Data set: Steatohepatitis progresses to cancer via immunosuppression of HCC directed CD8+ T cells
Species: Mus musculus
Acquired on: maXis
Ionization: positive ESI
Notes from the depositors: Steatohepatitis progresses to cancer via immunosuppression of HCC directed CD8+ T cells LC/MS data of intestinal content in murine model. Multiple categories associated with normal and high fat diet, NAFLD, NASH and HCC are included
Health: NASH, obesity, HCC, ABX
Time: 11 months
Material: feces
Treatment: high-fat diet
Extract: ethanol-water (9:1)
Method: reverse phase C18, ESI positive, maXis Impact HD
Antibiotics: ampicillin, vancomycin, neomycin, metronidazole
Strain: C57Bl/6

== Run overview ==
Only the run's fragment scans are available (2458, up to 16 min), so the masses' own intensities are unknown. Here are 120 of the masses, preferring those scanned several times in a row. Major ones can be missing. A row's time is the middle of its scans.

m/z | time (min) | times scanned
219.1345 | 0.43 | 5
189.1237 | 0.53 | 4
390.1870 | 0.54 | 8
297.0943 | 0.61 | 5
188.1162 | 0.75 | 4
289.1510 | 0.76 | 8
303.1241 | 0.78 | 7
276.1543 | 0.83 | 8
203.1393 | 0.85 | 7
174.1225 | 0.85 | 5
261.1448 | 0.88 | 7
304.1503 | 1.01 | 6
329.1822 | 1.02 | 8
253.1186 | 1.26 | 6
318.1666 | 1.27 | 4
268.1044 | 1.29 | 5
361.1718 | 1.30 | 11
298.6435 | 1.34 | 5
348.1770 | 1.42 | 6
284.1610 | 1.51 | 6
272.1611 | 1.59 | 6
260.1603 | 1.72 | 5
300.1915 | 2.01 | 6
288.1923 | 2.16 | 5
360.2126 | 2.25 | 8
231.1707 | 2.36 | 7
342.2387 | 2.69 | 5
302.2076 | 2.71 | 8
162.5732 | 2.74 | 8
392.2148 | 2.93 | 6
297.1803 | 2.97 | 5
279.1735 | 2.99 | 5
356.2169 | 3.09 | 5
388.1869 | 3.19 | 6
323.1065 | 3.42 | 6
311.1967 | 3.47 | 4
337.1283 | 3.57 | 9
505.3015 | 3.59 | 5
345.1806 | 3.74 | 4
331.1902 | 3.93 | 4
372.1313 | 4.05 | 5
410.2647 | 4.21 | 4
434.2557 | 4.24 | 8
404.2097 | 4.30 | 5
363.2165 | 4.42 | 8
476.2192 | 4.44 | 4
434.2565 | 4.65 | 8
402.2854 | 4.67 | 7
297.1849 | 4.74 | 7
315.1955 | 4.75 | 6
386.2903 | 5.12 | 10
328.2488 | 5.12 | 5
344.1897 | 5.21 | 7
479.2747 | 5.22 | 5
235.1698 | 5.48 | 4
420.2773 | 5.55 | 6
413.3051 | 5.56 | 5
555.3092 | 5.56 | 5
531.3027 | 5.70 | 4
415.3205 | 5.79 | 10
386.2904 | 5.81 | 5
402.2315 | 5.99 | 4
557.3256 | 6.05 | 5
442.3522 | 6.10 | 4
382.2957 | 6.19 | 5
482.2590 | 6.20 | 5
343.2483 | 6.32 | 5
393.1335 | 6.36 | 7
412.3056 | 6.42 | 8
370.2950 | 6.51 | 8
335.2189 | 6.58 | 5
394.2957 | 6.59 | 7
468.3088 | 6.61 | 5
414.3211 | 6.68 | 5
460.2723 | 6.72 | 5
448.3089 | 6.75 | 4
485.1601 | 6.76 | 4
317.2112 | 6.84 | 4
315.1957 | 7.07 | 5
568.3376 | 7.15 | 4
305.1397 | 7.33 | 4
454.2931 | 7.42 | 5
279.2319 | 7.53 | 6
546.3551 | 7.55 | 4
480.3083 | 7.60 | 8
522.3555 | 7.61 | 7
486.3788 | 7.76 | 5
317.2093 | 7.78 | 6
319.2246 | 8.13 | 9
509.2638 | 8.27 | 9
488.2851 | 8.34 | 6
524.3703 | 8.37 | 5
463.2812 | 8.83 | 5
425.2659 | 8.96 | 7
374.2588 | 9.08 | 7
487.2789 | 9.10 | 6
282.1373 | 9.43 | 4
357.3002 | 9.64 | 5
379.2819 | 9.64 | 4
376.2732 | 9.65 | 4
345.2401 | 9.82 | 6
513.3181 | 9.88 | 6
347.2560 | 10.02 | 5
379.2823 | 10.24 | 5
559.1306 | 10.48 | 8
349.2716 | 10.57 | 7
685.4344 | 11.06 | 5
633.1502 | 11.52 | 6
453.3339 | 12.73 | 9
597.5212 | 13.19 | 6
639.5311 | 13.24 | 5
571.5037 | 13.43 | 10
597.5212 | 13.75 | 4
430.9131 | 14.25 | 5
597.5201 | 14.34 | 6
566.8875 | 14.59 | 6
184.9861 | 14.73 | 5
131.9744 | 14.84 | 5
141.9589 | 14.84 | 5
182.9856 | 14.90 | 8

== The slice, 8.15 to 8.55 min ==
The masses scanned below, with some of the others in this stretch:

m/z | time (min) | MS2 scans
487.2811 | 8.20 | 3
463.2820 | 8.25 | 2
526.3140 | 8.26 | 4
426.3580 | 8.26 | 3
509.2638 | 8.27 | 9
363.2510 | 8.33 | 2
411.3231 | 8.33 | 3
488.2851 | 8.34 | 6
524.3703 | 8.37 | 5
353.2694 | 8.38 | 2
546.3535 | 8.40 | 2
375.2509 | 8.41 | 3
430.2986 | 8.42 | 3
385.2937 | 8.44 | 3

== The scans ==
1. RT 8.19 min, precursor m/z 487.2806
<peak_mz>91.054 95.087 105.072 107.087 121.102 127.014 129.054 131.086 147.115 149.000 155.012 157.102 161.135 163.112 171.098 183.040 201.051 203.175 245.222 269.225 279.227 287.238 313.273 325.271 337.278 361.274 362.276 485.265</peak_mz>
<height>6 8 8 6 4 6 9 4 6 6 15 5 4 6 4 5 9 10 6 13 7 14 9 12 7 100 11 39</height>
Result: Ion C25H44O7P+, likely [M+H]+ of C25H43O7P; structure open. Confidence 0.75. Class: Glycerophospholipids.
Fragment ions: 91.054 C7H7+; 95.087 C7H11+; 105.072 C8H9+; 107.087 C8H11+; 121.102 C9H13+; 127.014 C2H8O4P+; 129.054 C6H9O3+; 131.086 C10H11+; 149.000 C4H6O4P+; 157.102 C12H13+; 163.112 C11H15O+; 183.040 C5H12O5P+; 201.051 C5H14O6P+; 269.225 C20H29+; 287.238 C20H31O+; 313.273 C19H37O3+; 325.271 C20H37O3+; 337.278 C21H37O3+; 361.274 C23H37O3+

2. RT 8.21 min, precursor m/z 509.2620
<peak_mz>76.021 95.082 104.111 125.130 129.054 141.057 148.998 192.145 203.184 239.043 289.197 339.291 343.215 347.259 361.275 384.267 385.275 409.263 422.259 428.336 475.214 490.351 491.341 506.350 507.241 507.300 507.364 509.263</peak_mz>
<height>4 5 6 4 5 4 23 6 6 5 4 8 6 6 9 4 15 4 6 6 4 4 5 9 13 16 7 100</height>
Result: Elutes with scan 1, and the two masses fit one molecule, C25H43O7P, as [M+H]+ there and [M+Na]+ here. The ion is then C25H43NaO7P+.

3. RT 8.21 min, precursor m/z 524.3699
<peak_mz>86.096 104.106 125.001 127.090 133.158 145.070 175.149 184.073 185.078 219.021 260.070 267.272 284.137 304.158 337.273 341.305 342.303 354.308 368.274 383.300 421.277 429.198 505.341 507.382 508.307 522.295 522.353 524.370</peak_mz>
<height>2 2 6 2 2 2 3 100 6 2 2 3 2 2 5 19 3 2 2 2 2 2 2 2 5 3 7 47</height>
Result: Level 3: LPC 18:0 | C26H54NO7P | [M+H]+. Branching and the place of the chain on the backbone are not determined.
Fragment ions: 125.001 C2H6O4P+; 184.073 C5H15NO4P+; 341.305 C21H41O3+; 524.370 C26H55NO7P+ (precursor)

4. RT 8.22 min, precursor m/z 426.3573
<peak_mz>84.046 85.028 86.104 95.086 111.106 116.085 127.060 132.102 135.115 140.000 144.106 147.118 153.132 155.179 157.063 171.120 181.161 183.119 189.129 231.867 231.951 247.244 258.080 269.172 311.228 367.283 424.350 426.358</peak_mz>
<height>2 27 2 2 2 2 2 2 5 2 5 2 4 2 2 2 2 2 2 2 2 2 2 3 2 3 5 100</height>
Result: The ion is C25H48NO4+. Confidence 0.97. Class: Fatty Acyls.
Fragment ions: 84.046 C4H6NO+; 85.028 C4H5O2+; 95.086 C7H11+; 132.102 C6H14NO2+; 147.118 C11H15+; 155.179 C11H23+; 183.119 C14H15+; 189.129 C13H17O+; 247.244 C18H31+; 367.283 C22H39O4+ (C3H9N lost); 426.358 C25H48NO4+ (precursor)

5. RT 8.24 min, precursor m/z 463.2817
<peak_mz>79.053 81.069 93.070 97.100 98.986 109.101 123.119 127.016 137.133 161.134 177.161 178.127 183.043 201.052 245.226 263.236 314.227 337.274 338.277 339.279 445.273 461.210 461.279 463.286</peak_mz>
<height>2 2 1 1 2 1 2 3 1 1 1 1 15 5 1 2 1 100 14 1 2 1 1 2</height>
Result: [M+H]+ of C23H43O7P; a weak lead is CCCCCC=CCC=CCCCCCCCC(=O)OCC(O)COP(=O)(O)OCC or something close to it. Confidence 0.52. Class: Glycerophospholipids.
Fragment ions: 201.052 C5H14O6P+; 337.274 C21H37O3+
Structure candidates for C23H43O7P [M+H]+, most likely first: CCCCCC=CCC=CCCCCCCCC(=O)OCC(O)COP(=O)(O)OCC 0.41; CCCCCC=CCC=CCCCCCCCC(=O)OC(CO)COP(=O)(O)OCC (in silico) 0.05; not listed 0.54

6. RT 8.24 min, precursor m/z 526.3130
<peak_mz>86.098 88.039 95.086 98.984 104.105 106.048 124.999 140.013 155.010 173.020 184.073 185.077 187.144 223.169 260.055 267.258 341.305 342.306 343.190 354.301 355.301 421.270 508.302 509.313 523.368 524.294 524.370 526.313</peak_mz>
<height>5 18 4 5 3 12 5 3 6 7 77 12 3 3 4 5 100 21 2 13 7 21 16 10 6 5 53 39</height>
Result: Tentatively the lipid LPS 18:0 (C24H48NO9P, [M+H]+). Confidence 0.55.
Fragment ions: 86.098 C5H12N+; 88.039 C3H6NO2+; 95.086 C7H11+; 98.984 H4O4P+; 124.999 C2H6O4P+; 155.010 C3H8O5P+; 173.020 C3H10O6P+; 184.073 C5H15NO4P+; 341.305 C21H41O3+; 354.301 C21H40NO3+; 421.270 C21H42O6P+; 508.302 C24H47NO8P+ (H2O lost); 526.313 C24H49NO9P+ (precursor)

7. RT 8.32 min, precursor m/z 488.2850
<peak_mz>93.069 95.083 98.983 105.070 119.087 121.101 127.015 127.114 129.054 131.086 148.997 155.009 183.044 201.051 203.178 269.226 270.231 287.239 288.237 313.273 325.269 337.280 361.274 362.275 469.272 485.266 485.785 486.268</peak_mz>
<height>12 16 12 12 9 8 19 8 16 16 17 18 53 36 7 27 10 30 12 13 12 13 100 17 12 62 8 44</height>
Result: Low-mass fragments fit 127.114 C8H15O+, 105.070 C8H9+. No confident formula. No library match.

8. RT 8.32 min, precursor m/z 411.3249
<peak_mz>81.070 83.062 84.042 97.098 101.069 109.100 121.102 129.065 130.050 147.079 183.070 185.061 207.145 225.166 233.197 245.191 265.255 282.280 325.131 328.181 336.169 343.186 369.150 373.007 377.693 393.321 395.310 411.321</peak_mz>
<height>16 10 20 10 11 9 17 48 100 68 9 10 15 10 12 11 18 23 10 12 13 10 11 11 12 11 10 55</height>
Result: Ion C23H43N2O4+, likely [M+H]+ of C23H42N2O4; structure open. Confidence 0.83. Class: Carboxylic acids and derivatives.
Fragment ions: 81.070 C6H9+; 83.062 C4H7N2+; 109.100 C8H13+; 121.102 C9H13+; 129.065 C5H9N2O2+; 130.050 C5H8NO3+; 147.079 C5H11N2O3+; 185.061 C12H9O2+; 225.166 C17H21+; 265.255 C18H33O+; 282.280 C18H36NO+; 411.321 C23H43N2O4+ (precursor)

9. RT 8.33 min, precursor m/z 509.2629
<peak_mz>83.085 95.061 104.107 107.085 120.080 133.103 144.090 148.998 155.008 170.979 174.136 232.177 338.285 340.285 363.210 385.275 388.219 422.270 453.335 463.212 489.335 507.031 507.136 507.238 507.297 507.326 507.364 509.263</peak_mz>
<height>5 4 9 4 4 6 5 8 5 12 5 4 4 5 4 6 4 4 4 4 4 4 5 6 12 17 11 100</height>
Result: Elutes with scan 1, and the two masses fit one molecule, C25H43O7P, as [M+H]+ there and [M+Na]+ here. Without that clue: Low-mass fragments fit 104.107 C5H14NO+, 95.061 C5H7N2+, 83.085 C6H11+. Commonly read as 104.107 (choline), though other structures fit. No confident formula. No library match.

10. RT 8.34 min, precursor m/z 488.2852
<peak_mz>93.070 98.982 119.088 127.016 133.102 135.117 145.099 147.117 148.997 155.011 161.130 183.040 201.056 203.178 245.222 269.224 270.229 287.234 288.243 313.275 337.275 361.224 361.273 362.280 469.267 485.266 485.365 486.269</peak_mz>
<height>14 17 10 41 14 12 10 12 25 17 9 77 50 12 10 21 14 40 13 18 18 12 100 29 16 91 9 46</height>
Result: Low-mass fragments fit 133.102 C10H13+. No confident formula. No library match.

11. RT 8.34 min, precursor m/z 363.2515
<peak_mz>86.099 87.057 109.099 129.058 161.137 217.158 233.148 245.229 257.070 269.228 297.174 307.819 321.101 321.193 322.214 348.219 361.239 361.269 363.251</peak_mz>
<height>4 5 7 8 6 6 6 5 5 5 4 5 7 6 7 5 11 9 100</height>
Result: Ion formula probably C22H35O4+. This scan alone may not settle the call.

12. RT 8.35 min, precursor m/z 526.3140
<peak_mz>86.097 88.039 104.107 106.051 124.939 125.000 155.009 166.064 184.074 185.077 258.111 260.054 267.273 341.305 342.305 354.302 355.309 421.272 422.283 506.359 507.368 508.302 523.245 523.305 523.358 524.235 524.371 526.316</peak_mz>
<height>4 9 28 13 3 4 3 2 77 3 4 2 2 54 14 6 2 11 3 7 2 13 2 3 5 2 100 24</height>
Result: The ion is C24H49NO9P+. Confidence 1.00. Class: Glycerophospholipids.
Fragment ions: 88.039 C3H6NO2+; 104.107 C5H14NO+; 106.051 C3H8NO3+; 184.074 C5H15NO4P+; 341.305 C21H41O3+; 354.302 C21H40NO3+; 421.272 C21H42O6P+; 508.302 C24H47NO8P+ (H2O lost); 526.316 C24H49NO9P+ (precursor)

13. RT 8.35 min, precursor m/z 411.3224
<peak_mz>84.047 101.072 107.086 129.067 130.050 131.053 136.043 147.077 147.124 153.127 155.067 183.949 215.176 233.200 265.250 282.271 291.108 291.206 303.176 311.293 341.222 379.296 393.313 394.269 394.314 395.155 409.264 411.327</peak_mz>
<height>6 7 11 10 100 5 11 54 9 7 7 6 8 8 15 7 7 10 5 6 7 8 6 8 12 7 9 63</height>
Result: The ion is C23H43N2O4+. Confidence 0.99. Class: Carboxylic acids and derivatives. Possibly formed in the source.
Fragment ions: 101.072 C4H9N2O+; 107.086 C8H11+; 129.067 C5H9N2O2+; 130.050 C5H8NO3+; 147.077 C5H11N2O3+; 153.127 C10H17O+; 215.176 C11H23N2O2+; 233.200 C15H25N2+; 311.293 C20H39O2+; 379.296 C22H39N2O3+ (CH4O lost); 393.313 C23H41N2O3+ (H2O lost); 411.327 C23H43N2O4+ (precursor)

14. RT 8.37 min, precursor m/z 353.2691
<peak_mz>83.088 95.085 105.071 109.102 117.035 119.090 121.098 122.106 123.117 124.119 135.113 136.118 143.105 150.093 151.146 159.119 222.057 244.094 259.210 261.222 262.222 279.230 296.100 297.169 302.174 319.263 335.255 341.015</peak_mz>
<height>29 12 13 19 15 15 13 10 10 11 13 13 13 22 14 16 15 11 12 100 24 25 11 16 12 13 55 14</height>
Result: Low-mass fragments fit 123.117 C9H15+, 109.102 C8H13+, 105.071 C8H9+. No confident formula. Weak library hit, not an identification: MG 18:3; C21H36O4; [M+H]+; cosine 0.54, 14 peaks.

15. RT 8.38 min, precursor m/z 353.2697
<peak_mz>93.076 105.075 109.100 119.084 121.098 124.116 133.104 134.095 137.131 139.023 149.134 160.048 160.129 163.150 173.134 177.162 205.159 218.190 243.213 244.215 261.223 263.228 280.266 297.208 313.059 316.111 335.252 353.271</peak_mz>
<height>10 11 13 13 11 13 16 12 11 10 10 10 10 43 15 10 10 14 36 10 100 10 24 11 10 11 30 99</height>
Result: Tentatively the lipid MG 18:3 (C21H36O4, [M+H]+). Confidence 0.58.
Fragment ions: 109.100 C8H13+; 119.084 C9H11+; 137.131 C10H17+; 149.134 C11H17+; 163.150 C12H19+; 173.134 C13H17+; 205.159 C14H21O+; 243.213 C18H27+; 261.223 C18H29O+ (C3H8O3 lost); 297.208 C17H29O4+ (C4H8 lost); 353.271 C21H37O4+ (precursor)

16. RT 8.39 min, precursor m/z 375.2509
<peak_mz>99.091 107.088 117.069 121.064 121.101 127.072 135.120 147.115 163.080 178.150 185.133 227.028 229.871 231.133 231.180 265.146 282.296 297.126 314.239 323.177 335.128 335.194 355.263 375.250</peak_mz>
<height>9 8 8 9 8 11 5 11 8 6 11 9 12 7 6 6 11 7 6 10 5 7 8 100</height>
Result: Elutes with scan 15, and the two masses fit one molecule, C21H36O4, as [M+H]+ there and [M+Na]+ here. The ion is then C21H36NaO4+.

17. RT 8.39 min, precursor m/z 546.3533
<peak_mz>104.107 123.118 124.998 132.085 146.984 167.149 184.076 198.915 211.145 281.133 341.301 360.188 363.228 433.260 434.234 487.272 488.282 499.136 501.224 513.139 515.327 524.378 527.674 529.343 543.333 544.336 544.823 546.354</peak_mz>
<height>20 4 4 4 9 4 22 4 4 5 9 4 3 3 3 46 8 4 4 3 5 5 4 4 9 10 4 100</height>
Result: Appears at about the same time as scan 3, and the two masses fit one molecule, C26H54NO7P, as [M+H]+ there and [M+Na]+ here. So this ion is probably C26H54NNaO7P+.

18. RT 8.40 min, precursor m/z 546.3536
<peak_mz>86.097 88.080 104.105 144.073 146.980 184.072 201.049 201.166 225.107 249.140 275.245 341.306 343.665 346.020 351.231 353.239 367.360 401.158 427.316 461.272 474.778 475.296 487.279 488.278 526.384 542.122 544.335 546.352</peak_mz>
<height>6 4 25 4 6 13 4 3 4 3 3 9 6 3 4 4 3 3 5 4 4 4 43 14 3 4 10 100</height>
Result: Comes out with scan 3, and the two masses fit one molecule, C26H54NO7P, as [M+H]+ there and [M+Na]+ here. Tentatively the lipid LPC 18:0 (C26H54NO7P, [M+Na]+). Confidence 0.69.
Fragment ions: 86.097 C5H12N+; 201.166 C15H21+; 341.306 C21H41O3+; 351.231 C17H36O5P+; 367.360 C24H47O2+; 427.316 C21H48O6P+; 487.279 C23H45NaO7P+ (C3H9N lost); 488.278 C22H44NNaO7P+ (C4H10 lost); 546.352 C26H54NNaO7P+ (precursor)

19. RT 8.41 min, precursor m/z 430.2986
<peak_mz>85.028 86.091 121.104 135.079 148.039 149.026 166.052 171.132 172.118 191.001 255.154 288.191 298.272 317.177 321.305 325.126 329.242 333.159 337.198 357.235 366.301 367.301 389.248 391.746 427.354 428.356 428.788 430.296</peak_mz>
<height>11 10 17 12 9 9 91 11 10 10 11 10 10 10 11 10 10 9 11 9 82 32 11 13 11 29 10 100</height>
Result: Ion C23H44NO4S+, likely [M+H]+ of C23H43NO4S; structure open. Confidence 0.90. Class: Carboxylic acids and derivatives. This scan alone may not settle the call.
Fragment ions: 85.028 C4H5O2+; 148.039 C8H6NO2+; 149.026 C5H9O3S+; 166.052 C5H12NO3S+; 298.272 C18H36NO2+; 317.177 C16H29O4S+; 366.301 C22H40NO3+ (CH4OS lost); 430.296 C23H44NO4S+ (precursor)

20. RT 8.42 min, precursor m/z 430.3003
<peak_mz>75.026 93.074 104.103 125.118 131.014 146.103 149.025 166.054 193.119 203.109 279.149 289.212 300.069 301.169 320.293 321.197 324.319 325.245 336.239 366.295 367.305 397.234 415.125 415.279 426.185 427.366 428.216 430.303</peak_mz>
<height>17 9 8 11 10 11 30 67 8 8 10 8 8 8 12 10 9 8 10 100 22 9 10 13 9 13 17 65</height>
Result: Ion formula probably C23H44NO4S+.

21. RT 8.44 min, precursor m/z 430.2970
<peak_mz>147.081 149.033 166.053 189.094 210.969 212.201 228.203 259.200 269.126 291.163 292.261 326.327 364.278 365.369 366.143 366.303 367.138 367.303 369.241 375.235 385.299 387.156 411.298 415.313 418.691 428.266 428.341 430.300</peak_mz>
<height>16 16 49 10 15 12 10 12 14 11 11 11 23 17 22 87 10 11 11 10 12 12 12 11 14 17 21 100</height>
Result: The ion is C23H44NO4S+. This scan alone may not settle the call.

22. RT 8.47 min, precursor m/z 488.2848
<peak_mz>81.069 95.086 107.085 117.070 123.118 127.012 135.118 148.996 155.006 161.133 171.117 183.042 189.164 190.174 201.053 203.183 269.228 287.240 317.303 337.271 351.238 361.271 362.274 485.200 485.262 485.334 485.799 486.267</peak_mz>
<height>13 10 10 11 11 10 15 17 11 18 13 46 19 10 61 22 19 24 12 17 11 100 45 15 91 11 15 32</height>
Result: Low-mass fragments fit 135.118 C10H15+, 123.118 C9H15+, 95.086 C7H11+. No confident formula. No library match.

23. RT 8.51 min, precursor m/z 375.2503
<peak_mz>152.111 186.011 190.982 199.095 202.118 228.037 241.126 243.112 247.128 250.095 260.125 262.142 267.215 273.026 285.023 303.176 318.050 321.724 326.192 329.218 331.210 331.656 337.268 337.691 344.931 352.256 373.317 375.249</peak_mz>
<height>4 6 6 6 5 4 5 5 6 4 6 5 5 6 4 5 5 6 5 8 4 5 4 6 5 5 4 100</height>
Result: Comes out with scan 15, and together they fit one molecule, C21H36O4, as [M+H]+ there and [M+Na]+ here. The ion is then C21H36NaO4+.

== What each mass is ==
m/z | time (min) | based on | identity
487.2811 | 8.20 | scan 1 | probably C25H43O7P [M+H]+
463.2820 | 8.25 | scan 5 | tentatively CCCCCC=CCC=CCCCCCCCC(=O)OCC(O)COP(=O)(O)OCC or an isomer, C23H43O7P [M+H]+
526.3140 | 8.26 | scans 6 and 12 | tentatively LPS 18:0, C24H48NO9P [M+H]+
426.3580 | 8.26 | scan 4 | C25H48NO4+
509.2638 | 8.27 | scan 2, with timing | probably [M+Na]+ of the molecule that gives 487.2811 (C25H43O7P)
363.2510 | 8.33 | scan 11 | tentatively C22H35O4+
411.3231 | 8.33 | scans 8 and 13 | probably C23H42N2O4 [M+H]+
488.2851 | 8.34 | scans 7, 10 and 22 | not assigned
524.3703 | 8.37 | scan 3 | LPC 18:0, C26H54NO7P [M+H]+
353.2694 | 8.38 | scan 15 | tentatively MG 18:3, C21H36O4 [M+H]+
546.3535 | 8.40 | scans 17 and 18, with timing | probably [M+Na]+ of the molecule that gives 524.3703 (LPC 18:0)
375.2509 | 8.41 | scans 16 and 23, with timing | probably [M+Na]+ of the molecule that gives 353.2694 (tentatively MG 18:3)
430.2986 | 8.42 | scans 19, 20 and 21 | probably C23H43NO4S [M+H]+
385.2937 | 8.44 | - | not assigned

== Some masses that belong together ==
- At 8.20 min, 2 masses probably come from one molecule, C25H43O7P: 487.2811 [M+H]+ and 509.2638 [M+Na]+.
- At 8.37 min, 2 masses probably come from one molecule, LPC 18:0 (C26H54NO7P): 524.3703 [M+H]+ and 546.3535 [M+Na]+.
- At 8.38 min, 2 masses probably come from one molecule, tentatively MG 18:3 (C21H36O4): 353.2694 [M+H]+ and 375.2509 [M+Na]+.